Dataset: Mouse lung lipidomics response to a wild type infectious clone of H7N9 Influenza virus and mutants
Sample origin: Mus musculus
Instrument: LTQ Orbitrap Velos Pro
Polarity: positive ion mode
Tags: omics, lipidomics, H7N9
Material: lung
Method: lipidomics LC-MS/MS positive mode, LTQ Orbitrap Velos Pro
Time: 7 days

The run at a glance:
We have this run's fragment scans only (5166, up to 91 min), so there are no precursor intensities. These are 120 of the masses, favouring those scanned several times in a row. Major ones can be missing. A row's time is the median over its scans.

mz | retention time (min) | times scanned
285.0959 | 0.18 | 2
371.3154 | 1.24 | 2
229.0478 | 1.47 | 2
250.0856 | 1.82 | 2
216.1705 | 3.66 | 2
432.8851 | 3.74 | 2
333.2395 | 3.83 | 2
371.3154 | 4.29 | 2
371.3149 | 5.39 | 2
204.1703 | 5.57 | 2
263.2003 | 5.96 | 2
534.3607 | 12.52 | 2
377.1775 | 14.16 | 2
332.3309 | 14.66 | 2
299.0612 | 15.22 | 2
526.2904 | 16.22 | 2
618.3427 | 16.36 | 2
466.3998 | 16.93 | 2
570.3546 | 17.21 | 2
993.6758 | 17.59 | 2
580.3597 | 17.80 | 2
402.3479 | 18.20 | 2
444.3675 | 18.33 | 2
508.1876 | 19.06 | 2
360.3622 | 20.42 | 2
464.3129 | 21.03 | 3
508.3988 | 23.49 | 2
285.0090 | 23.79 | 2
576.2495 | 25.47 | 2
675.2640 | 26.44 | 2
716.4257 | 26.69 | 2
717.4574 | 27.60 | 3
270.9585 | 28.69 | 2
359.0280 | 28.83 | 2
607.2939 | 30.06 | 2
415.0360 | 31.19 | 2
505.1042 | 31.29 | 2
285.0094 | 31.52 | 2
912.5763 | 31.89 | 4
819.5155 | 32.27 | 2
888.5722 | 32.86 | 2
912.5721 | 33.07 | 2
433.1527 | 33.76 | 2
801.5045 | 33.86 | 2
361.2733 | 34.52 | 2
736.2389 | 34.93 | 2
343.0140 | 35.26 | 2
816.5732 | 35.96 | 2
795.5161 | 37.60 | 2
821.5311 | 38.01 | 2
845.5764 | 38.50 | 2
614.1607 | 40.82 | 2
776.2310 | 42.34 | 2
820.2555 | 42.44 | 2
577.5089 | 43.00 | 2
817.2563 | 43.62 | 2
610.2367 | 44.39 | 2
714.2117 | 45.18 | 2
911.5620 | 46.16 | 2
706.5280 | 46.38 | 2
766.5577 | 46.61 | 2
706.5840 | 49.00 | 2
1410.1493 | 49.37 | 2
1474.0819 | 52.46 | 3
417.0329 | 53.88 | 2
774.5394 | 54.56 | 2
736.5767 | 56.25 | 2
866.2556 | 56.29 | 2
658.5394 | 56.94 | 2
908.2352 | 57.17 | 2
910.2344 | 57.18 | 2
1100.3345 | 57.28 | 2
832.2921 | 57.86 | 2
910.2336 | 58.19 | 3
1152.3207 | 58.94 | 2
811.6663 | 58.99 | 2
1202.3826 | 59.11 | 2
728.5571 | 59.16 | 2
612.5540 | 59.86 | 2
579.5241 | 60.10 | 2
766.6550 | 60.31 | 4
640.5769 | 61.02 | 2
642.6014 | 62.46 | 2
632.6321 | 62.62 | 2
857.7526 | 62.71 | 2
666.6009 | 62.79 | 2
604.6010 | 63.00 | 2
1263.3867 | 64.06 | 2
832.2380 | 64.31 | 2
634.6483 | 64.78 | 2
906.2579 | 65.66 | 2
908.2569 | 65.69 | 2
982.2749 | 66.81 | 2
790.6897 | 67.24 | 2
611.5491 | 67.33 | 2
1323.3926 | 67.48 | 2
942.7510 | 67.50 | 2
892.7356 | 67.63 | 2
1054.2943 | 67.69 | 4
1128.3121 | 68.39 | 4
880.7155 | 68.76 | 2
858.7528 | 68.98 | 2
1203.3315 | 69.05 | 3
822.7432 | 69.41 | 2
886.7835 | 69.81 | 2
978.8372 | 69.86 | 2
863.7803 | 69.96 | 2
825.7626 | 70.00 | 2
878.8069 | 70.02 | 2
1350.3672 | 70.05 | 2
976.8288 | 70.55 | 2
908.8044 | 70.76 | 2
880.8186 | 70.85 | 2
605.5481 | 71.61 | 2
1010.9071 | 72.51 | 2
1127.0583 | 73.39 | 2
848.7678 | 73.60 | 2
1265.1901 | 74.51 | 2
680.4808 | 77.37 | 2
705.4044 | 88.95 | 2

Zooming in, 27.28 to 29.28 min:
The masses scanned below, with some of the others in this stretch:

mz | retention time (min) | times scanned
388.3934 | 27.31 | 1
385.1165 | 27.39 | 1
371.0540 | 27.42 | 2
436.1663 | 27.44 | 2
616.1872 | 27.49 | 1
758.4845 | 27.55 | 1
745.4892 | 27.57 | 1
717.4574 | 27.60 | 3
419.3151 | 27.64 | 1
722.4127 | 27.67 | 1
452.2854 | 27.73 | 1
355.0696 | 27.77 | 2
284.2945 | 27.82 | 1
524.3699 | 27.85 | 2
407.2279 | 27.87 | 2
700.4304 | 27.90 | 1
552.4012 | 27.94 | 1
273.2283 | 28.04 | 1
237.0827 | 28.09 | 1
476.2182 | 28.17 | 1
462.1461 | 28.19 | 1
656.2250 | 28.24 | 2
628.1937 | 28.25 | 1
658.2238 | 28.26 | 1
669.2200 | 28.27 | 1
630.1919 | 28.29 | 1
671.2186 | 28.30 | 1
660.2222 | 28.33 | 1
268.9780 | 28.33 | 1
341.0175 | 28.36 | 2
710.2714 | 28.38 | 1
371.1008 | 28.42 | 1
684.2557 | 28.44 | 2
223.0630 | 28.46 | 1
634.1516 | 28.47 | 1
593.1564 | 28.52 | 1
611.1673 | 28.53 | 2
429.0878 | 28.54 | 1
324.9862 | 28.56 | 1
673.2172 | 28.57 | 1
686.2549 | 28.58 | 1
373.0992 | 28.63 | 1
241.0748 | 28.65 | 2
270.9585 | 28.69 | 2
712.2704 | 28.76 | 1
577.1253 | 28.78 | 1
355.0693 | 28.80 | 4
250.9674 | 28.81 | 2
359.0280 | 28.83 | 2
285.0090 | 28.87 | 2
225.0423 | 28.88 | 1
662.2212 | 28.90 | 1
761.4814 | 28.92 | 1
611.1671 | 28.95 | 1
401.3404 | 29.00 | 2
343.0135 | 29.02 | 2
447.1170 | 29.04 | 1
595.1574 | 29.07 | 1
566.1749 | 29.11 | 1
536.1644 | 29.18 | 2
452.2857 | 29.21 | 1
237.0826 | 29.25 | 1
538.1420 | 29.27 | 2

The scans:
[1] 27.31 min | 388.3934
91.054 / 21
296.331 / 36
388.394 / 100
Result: [M]+ of C27H50N: N-Benzyldimethylstearyl ammonium, CCCCCCCCCCCCCCCCCC[N+](C)(C)Cc1ccccc1, or an isomer much like it. (p = 0.97).
Peaks: 388.394 C27H50N+ precursor; 296.331 C20H42N+ (loss of C7H8); 91.054 C7H7+

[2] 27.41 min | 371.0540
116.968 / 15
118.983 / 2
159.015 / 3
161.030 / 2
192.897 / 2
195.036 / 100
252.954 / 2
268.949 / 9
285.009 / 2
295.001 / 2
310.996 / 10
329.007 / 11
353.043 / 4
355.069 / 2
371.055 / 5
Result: Reads as metal adduct ion. (p = 0.78)

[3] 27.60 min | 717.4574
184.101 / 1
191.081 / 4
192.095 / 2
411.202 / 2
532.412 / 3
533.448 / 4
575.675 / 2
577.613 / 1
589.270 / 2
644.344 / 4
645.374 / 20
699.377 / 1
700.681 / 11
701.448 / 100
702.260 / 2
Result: Best ion formula, uncertain: C42H61N4O6+. This scan alone may not settle the call. Much of the strong signal is not assigned to this ion.

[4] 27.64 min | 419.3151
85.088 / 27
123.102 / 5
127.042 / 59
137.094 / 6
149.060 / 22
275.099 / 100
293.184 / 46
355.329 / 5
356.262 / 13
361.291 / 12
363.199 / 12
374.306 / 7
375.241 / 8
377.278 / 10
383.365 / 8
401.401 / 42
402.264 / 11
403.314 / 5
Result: Best ion formula, uncertain: C26H43O4+. This scan alone may not settle the call. Much of the strong signal is not assigned to this ion.

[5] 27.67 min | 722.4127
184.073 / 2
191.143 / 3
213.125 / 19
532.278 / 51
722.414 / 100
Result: Ion C42H57N3NaO6+, likely [M+Na]+ of C42H57N3O6; structure open. (p = 0.89). Likely class: Benzene and substituted derivatives.
Peaks: 722.414 C42H57N3NaO6+ precursor; 532.278 C29H39N3NaO5+ (loss of C13H18O); 213.125 C13H18NaO+; 191.143 C13H19O+

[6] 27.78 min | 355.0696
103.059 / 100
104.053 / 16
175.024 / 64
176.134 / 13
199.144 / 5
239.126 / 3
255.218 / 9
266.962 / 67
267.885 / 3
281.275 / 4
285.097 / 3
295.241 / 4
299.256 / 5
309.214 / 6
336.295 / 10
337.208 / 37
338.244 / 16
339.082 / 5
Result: Reads as siloxane background ion. This scan alone may not settle the call. (p = 0.93)

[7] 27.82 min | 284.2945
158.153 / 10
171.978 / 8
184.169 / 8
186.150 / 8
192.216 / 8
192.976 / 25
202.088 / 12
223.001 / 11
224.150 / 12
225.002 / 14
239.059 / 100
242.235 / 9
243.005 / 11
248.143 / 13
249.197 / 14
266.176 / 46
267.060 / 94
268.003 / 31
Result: Best ion formula, uncertain: C18H38NO+. Much of the strong signal is not assigned to this ion.

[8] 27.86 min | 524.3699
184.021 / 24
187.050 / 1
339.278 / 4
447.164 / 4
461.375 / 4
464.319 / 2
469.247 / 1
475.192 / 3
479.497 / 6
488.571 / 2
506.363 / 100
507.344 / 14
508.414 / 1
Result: Ion formula C26H55NO7P+; adduct and structure open. This scan alone may not settle the call.

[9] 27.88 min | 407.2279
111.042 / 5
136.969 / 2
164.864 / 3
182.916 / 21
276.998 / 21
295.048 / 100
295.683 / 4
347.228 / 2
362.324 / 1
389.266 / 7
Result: Ion formula C20H39O4S2+; adduct and structure open. This scan alone may not settle the call. Much of the strong signal is not assigned to this ion.

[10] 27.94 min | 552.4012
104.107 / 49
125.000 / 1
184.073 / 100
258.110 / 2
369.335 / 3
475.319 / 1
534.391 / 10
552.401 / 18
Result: lysophosphatidylcholine; LPC 20:0; C28H58NO7P; [M+H]+.
Peaks: 552.401 C28H59NO7P+ precursor; 534.391 C28H57NO6P+ (loss of H2O); 184.073 C5H15NO4P+; 104.107 C5H14NO+

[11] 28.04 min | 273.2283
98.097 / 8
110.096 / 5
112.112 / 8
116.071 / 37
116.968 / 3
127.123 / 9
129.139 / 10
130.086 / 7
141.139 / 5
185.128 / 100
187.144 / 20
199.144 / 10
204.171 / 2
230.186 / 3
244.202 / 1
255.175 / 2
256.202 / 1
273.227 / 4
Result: Ion C13H29N4O2+, likely [M+H]+ of C13H28N4O2; structure open. (p = 0.70).
Peaks: 273.227 C13H29N4O2+ precursor; 199.144 C10H19N2O2+ (loss of C3H10N2); 187.144 C9H19N2O2+ (loss of C4H10N2); 185.128 C9H17N2O2+ (loss of C4H12N2); 141.139 C8H17N2+ (loss of C5H12N2O2); 130.086 C6H12NO2+ (loss of C7H17N3); 129.139 C7H17N2+ (loss of C6H12N2O2); 127.123 C7H15N2+ (loss of C6H14N2O2); 116.071 C5H10NO2+ (loss of C8H19N3); 112.112 C7H14N+ (loss of C6H15N3O2); 110.096 C7H12N+ (loss of C6H17N3O2); 98.097 C6H12N+ (loss of C7H17N3O2)

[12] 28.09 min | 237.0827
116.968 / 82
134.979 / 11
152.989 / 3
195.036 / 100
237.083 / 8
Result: Reads as inorganic or metal-containing ion. (p = 0.93)

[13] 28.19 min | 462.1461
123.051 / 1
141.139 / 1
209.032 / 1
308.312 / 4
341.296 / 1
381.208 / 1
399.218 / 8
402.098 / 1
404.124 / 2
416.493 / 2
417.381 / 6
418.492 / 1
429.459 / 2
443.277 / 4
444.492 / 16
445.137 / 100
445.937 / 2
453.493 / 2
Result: Reads as siloxane background ion. This scan alone may not settle the call. (p = 0.93)

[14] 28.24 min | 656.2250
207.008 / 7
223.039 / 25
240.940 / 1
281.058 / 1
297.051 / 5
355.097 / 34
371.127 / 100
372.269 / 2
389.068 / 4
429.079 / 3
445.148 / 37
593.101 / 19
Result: Reads as siloxane background ion. This scan alone may not settle the call. (p = 0.93)

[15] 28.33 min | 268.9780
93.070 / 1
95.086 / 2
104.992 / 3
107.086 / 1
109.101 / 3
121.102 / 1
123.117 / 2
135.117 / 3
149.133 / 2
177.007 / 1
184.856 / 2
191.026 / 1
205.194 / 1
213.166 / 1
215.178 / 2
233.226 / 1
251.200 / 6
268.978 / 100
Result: No confident match or formula.

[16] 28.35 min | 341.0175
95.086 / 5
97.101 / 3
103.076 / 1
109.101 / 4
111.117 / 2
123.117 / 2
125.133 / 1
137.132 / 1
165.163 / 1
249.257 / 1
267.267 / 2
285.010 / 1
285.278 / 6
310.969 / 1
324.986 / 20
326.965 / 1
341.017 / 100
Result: Ranked ion formulas (unconfirmed): C10H15O9P2+ 0.37. Small ions: 137.132 C10H17+, 123.117 C9H15+, 111.117 C8H15+, 109.101 C8H13+, 97.101 C7H13+, 95.086 C7H11+.

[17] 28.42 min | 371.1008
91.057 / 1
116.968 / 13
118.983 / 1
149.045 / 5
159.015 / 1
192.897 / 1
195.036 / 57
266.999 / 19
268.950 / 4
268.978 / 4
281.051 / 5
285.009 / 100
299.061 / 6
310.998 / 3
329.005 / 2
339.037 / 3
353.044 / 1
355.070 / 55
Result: Reads as siloxane background ion. (p = 0.95)

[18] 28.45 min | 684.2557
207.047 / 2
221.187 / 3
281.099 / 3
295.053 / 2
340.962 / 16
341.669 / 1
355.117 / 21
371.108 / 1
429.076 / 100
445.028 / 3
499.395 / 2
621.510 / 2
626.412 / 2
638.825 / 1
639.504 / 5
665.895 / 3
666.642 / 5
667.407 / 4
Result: Reads as siloxane background ion. This scan alone may not settle the call. (p = 0.93)

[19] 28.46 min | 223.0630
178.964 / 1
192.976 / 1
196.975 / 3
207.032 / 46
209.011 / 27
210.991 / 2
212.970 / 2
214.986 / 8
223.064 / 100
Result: Reads as siloxane background ion. (p = 0.95)

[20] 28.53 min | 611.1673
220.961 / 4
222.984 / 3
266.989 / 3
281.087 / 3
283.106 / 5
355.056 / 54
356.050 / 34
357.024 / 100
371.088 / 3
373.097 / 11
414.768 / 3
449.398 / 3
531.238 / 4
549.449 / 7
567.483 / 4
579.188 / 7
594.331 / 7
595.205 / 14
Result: Reads as siloxane background ion. This scan alone may not settle the call. (p = 0.93)

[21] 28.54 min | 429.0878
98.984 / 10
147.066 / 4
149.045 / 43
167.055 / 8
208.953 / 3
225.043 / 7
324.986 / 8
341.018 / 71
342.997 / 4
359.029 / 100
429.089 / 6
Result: Reads as siloxane background ion. (p = 0.95)

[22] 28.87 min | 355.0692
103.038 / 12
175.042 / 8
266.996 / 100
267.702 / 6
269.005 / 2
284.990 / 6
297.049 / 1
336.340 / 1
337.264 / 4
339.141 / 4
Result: Reads as siloxane background ion. This scan alone may not settle the call. (p = 0.93)

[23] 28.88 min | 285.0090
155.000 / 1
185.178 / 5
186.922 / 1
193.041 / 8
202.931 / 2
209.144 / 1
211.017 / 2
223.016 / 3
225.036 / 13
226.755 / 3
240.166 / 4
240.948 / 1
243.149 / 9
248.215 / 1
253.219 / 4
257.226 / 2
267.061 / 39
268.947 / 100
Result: Reads as inorganic or metal-containing ion. This scan alone may not settle the call. (p = 0.78)

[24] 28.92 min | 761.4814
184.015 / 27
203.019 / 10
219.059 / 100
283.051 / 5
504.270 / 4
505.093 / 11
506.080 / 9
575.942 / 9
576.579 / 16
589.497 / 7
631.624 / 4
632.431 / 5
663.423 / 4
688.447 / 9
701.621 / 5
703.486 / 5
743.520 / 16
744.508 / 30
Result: Best ion formula, uncertain: C43H69O11+. Much of the strong signal is not assigned to this ion.

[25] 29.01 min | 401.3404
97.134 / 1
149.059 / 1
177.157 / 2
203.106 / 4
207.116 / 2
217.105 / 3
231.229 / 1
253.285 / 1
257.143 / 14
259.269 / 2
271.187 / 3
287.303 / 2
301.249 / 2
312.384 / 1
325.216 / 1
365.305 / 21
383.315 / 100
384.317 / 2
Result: Ion formula C27H45O2+; adduct and structure open. This scan alone may not settle the call. Much of the strong signal is not assigned to this ion.

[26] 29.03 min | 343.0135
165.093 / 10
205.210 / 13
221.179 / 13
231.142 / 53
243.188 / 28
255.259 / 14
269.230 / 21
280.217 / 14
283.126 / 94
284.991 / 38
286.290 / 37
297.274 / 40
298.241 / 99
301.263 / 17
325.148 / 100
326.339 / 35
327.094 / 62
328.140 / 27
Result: Reads as inorganic or metal-containing ion. This scan alone may not settle the call. (p = 0.78)

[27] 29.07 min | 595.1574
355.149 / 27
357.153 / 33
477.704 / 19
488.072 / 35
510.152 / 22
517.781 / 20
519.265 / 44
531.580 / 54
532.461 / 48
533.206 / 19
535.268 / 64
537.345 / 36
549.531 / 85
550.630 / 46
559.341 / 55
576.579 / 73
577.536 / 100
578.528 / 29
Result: Unknown.

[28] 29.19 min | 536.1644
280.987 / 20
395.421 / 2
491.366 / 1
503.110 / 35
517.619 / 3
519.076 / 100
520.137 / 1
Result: Reads as siloxane background ion. This scan alone may not settle the call. (p = 0.93)

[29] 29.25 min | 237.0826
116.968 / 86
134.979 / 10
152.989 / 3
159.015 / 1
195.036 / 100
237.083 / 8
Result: Reads as inorganic or metal-containing ion. (p = 0.93)

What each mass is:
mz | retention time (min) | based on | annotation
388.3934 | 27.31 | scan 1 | N-Benzyldimethylstearyl ammonium or an isomer, C27H50N [M]+, usually a lab contaminant
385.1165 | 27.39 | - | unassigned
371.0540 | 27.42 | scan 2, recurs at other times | probably a metal adduct ion (perhaps background, or a peak's tail)
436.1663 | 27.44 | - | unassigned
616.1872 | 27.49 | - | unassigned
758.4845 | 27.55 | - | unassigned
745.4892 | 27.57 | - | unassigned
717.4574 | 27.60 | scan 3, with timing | probably [M+NH4]+ of the molecule that gives 722.4127 (C42H57N3O6)
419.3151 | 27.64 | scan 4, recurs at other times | tentatively C26H43O4+ (the spectrum may be mixed) (perhaps background, or a peak's tail)
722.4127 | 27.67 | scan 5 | probably C42H57N3O6 [M+Na]+
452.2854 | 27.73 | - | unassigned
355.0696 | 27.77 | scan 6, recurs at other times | probably a siloxane background ion (perhaps background, or a peak's tail)
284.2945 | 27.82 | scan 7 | tentatively C18H38NO+ (the spectrum may be mixed)
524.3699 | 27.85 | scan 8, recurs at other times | probably C26H55NO7P+ (perhaps background, or a peak's tail)
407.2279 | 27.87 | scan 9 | probably C20H39O4S2+ (the spectrum may be mixed)
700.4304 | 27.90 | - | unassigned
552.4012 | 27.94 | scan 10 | LPC 20:0, C28H58NO7P [M+H]+
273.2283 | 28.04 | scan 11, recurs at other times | probably C13H28N4O2 [M+H]+ (perhaps background, or a peak's tail)
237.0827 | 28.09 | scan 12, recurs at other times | probably an inorganic or metal-containing ion (perhaps background, or a peak's tail)
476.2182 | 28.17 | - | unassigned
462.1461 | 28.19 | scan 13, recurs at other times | probably a siloxane background ion (perhaps background, or a peak's tail)
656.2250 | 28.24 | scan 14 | probably a siloxane background ion
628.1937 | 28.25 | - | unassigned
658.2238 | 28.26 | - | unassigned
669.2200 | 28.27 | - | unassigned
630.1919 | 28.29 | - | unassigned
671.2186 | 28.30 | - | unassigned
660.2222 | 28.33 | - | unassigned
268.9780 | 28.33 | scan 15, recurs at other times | unassigned (perhaps background, or a peak's tail)
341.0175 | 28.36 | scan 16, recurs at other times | unassigned (perhaps background, or a peak's tail)
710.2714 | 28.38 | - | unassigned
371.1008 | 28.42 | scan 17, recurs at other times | probably a siloxane background ion (perhaps background, or a peak's tail)
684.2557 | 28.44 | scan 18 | probably a siloxane background ion
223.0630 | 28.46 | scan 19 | probably a siloxane background ion
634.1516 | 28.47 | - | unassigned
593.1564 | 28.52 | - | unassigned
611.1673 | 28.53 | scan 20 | probably a siloxane background ion
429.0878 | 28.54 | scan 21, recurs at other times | probably a siloxane background ion (perhaps background, or a peak's tail)
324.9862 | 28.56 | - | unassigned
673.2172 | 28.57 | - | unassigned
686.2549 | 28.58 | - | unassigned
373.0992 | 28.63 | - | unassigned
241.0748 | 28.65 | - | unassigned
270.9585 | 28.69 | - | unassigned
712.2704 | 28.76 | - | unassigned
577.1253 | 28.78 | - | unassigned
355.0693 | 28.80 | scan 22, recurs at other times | probably a siloxane background ion (perhaps background, or a peak's tail)
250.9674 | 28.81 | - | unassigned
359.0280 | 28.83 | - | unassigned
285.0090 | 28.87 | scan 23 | probably an inorganic or metal-containing ion
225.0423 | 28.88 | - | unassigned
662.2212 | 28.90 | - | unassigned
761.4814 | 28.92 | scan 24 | tentatively C43H69O11+ (the spectrum may be mixed)
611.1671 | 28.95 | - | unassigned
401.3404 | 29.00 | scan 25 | probably C27H45O2+ (the spectrum may be mixed)
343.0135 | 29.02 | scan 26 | probably an inorganic or metal-containing ion
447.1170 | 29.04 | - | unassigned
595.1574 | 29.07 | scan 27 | unassigned
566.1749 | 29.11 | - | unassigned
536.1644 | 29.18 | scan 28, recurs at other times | probably a siloxane background ion (perhaps background, or a peak's tail)
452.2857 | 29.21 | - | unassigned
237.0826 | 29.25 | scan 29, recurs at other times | probably an inorganic or metal-containing ion (perhaps background, or a peak's tail)
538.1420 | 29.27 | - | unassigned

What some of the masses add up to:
- At 27.67 min, 2 masses probably come from one molecule, C42H57N3O6: 722.4127 [M+Na]+ and 717.4574 [M+NH4]+.